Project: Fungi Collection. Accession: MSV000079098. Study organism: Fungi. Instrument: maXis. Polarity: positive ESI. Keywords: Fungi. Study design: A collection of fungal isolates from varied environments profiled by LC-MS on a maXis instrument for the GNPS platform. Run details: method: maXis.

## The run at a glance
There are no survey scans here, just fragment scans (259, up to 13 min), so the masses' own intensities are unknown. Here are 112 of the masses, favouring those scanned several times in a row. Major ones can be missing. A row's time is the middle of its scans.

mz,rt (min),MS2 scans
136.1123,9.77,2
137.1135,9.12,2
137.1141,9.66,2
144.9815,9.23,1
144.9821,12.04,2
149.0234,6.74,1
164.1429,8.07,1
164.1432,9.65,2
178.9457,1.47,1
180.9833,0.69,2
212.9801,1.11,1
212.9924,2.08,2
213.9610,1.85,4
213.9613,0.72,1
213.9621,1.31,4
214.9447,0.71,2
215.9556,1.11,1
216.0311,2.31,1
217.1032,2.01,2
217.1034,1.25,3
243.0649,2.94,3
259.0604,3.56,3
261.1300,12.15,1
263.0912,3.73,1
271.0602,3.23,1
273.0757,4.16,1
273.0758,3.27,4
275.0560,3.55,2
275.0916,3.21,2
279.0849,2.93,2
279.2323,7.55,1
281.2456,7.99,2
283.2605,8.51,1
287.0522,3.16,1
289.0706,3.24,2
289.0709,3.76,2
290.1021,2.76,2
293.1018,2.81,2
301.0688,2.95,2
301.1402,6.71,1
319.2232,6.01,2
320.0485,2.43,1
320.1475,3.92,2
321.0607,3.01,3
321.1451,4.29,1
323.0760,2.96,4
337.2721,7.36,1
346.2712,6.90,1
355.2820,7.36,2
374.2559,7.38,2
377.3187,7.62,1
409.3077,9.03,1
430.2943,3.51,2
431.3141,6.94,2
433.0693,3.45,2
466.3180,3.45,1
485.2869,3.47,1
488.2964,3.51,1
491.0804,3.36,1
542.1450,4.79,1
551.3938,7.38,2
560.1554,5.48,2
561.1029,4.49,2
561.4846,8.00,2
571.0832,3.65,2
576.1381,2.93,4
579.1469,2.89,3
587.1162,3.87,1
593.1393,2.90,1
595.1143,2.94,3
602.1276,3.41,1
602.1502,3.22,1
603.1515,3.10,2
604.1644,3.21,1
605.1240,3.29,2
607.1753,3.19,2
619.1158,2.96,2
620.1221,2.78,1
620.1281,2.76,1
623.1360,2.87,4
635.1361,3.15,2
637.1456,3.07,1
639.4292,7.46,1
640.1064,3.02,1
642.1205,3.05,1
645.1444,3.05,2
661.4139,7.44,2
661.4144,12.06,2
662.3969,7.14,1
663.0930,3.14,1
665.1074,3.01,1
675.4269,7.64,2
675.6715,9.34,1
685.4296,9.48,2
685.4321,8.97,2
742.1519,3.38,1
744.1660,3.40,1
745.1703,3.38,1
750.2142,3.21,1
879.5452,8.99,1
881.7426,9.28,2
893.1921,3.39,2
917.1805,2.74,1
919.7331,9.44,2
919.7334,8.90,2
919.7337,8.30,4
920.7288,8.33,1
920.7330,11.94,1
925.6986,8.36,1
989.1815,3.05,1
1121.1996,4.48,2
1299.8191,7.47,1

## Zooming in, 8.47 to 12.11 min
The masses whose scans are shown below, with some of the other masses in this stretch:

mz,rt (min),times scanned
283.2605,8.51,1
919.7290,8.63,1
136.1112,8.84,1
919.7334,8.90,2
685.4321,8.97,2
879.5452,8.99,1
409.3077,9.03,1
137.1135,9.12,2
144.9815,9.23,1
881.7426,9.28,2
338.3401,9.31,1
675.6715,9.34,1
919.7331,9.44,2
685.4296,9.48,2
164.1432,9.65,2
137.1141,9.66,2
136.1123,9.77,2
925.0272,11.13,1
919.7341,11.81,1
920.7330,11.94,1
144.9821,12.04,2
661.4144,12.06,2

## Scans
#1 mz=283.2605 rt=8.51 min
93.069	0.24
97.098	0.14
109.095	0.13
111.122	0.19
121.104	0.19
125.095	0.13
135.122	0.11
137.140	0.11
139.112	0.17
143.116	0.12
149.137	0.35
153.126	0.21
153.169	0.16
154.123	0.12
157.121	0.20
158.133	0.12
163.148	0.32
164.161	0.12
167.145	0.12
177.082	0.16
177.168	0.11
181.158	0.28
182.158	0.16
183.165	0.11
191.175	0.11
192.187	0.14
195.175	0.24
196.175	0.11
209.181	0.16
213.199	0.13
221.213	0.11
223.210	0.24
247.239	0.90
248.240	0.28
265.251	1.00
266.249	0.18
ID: Best ion formula, uncertain: C18H35O2+. Some main peaks are unassigned, so the spectrum may be mixed.

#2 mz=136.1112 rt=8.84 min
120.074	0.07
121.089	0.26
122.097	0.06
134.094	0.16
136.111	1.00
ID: Ion formula C9H14N+; adduct and structure open. Estimated probability 1.00.
Peaks:
  122.097 C8H12N+ (CH2 lost)
  136.111 C9H14N+ (precursor)

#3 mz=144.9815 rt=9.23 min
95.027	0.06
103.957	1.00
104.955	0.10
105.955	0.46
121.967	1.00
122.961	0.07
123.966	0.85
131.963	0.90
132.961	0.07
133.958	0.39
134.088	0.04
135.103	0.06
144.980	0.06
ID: Reads as inorganic or metal-containing ion. Estimated probability 0.80.

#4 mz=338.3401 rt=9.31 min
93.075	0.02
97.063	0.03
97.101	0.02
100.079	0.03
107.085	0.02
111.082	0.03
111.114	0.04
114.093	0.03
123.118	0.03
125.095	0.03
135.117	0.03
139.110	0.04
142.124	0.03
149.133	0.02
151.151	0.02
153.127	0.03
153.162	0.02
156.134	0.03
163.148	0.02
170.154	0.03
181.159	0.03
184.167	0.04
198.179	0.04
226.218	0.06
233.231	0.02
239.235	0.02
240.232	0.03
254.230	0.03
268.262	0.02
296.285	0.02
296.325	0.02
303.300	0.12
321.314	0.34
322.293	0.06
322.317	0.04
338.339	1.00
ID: Likely the lipid FA 22:1 amide (C22H43NO, [M+H]+). Estimated probability 0.89.
Peaks:
  97.101 C7H13+
  107.085 C8H11+
  123.118 C9H15+
  125.095 C8H13O+
  135.117 C10H15+
  139.110 C9H15O+
  149.133 C11H17+
  153.127 C10H17O+
  153.162 C11H21+
  163.148 C12H19+
  170.154 C10H20NO+
  181.159 C12H21O+
  226.218 C14H28NO+
  239.235 C16H31O+ (C6H13N lost)
  240.232 C15H30NO+ (C7H14 lost)
  268.262 C17H34NO+ (C5H10 lost)
  321.314 C22H41O+ (NH3 lost)
  338.339 C22H44NO+ (precursor)

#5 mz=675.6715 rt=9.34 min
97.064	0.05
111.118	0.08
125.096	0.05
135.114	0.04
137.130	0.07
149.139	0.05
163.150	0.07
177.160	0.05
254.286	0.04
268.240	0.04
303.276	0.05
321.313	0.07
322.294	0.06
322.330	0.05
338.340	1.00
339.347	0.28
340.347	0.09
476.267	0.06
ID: Appears at about the same time as scan 4, and together they fit one molecule, C22H43NO, as [M+H]+ there and [2M+H]+ here. That would make the ion C44H87N2O2+.
Peaks:
  97.064 C6H9O+
  111.118 C8H15+
  125.096 C8H13O+
  135.114 C5H15N2O2+
  177.160 C8H21N2O2+
  254.286 C17H36N+
  303.276 C20H35N2+
  321.313 C22H41O+
  338.340 C22H44NO+

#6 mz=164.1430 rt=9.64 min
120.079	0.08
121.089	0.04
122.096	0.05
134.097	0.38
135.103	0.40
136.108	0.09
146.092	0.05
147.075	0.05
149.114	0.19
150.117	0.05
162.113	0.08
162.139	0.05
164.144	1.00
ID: Ion C11H18N+, likely [M+H]+ of C11H17N; structure open. Estimated probability 0.97. Class: Pyridines and derivatives.
Peaks:
  120.079 C8H10N+ (C3H8 lost)
  122.096 C8H12N+ (C3H6 lost)
  134.097 C9H12N+ (C2H6 lost)

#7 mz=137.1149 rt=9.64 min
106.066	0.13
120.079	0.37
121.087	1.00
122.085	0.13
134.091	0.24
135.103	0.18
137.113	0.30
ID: Best ion formula, uncertain: C9H14N+. The selected precursor is its M+1 isotope peak. Estimated probability 0.82.

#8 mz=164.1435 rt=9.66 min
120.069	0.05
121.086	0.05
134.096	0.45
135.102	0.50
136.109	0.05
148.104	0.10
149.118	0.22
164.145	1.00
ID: Ion C11H18N+, likely [M+H]+ of C11H17N; structure open. This scan alone may not settle the call. Estimated probability 0.87.
Peaks:
  134.096 C9H12N+ (C2H6 lost)
  164.145 C11H18N+ (precursor)

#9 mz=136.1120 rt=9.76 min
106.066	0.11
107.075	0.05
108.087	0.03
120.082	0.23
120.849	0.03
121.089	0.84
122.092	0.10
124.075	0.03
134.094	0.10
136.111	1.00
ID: Ion formula C9H14N+; adduct and structure open. Estimated probability 1.00.
Peaks:
  106.066 C7H8N+ (C2H6 lost)
  120.082 C8H10N+ (CH4 lost)
  136.111 C9H14N+ (precursor)

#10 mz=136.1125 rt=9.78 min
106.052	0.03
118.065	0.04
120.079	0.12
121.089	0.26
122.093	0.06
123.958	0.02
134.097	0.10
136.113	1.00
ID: Ion formula C9H14N+; adduct and structure open. This scan alone may not settle the call.

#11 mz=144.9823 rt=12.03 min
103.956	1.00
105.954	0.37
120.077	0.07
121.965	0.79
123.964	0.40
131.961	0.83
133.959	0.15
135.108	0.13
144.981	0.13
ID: Reads as inorganic or metal-containing ion. Estimated probability 0.80.

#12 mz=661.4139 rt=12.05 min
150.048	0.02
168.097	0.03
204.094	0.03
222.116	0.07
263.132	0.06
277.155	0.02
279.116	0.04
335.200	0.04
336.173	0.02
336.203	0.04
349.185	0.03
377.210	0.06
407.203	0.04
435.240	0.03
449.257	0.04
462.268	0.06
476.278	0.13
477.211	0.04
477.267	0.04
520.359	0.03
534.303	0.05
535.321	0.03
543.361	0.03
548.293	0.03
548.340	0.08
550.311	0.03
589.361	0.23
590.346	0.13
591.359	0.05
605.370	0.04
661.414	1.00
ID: Ion C33H58N4NaO8+, likely [M+Na]+ of C33H58N4O8; structure open. Estimated probability 0.87. Class: Peptidomimetics. This scan alone may not settle the call.
Chance of each structure for C33H58N4O8 [M+Na]+:
  CC(C)CC1NC(=O)C(C(C)C)NC(=O)CC(C)COC(=O)C(CC(C)C)N(C)C(=O)C(C(C)C)NC(=O)C(C(C)C)OC1=O, p=12%
  Sporidesmolide-I, CC(C)CC1N=C(O)C(C(C)C)N=C(O)C(C(C)C)OC(=O)C(CC(C)C)N(C)C(=O)C(C(C)C)N=C(O)C(C(C)C)OC1=O, p=4%
  not listed, p=84%
Peaks:
  168.097 C4H14N3O4+
  204.094 C5H15N3NaO4+
  548.293 C26H43N3NaO8+
  590.346 C29H49N3NaO8+ (C4H9N lost)
  661.414 C33H58N4NaO8+ (precursor)

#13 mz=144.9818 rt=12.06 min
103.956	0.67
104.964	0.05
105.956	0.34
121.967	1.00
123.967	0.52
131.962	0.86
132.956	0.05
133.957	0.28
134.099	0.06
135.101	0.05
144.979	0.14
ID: Reads as inorganic or metal-containing ion. Estimated probability 0.80.

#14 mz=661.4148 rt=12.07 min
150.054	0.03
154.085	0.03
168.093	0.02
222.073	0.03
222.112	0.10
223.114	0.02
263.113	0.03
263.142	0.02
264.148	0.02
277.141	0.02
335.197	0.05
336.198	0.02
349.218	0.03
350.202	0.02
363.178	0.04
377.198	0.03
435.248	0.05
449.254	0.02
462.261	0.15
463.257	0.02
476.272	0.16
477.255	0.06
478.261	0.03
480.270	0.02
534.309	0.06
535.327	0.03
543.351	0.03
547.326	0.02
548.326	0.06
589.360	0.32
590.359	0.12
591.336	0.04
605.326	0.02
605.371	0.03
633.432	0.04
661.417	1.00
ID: Ion C33H58N4NaO8+, likely [M+Na]+ of C33H58N4O8; structure open. Estimated probability 0.86. Class: Peptidomimetics.
Chance of each structure for C33H58N4O8 [M+Na]+:
  CC(C)CC1NC(=O)C(C(C)C)NC(=O)CC(C)COC(=O)C(CC(C)C)N(C)C(=O)C(C(C)C)NC(=O)C(C(C)C)OC1=O, p=7%
  Sporidesmolide-I, CC(C)CC1N=C(O)C(C(C)C)N=C(O)C(C(C)C)OC(=O)C(CC(C)C)N(C)C(=O)C(C(C)C)N=C(O)C(C(C)C)OC1=O, p=5%
  not listed, p=88%
Peaks:
  150.054 C8H8NO2+
  336.198 C22H26NO2+
  591.336 C28H48N4NaO8+ (C5H10 lost)
  661.417 C33H58N4NaO8+ (precursor)

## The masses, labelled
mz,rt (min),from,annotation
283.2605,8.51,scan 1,tentatively C18H35O2+ (the spectrum may be mixed)
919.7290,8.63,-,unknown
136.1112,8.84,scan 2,C9H14N+
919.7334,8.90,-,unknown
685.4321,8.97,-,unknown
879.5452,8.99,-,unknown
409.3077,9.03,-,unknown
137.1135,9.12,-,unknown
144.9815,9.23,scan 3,probably an inorganic or metal-containing ion
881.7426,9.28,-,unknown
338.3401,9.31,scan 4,"likely FA 22:1 amide, C22H43NO [M+H]+, usually a lab contaminant"
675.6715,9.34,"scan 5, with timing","probably [2M+H]+ of the molecule that gives 338.3401 (likely FA 22:1 amide), usually a lab contaminant"
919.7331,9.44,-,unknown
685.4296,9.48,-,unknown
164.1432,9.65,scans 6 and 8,probably C11H17N [M+H]+
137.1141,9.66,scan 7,perhaps an isotope peak of C9H14N+
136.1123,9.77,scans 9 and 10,C9H14N+
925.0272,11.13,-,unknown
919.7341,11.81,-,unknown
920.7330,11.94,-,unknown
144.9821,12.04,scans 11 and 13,probably an inorganic or metal-containing ion
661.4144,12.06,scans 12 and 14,probably C33H58N4O8 [M+Na]+

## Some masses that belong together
- At 9.31 min, 2 masses probably come from one molecule, likely FA 22:1 amide (C22H43NO), usually a lab contaminant: 338.3401 [M+H]+ and 675.6715 [2M+H]+.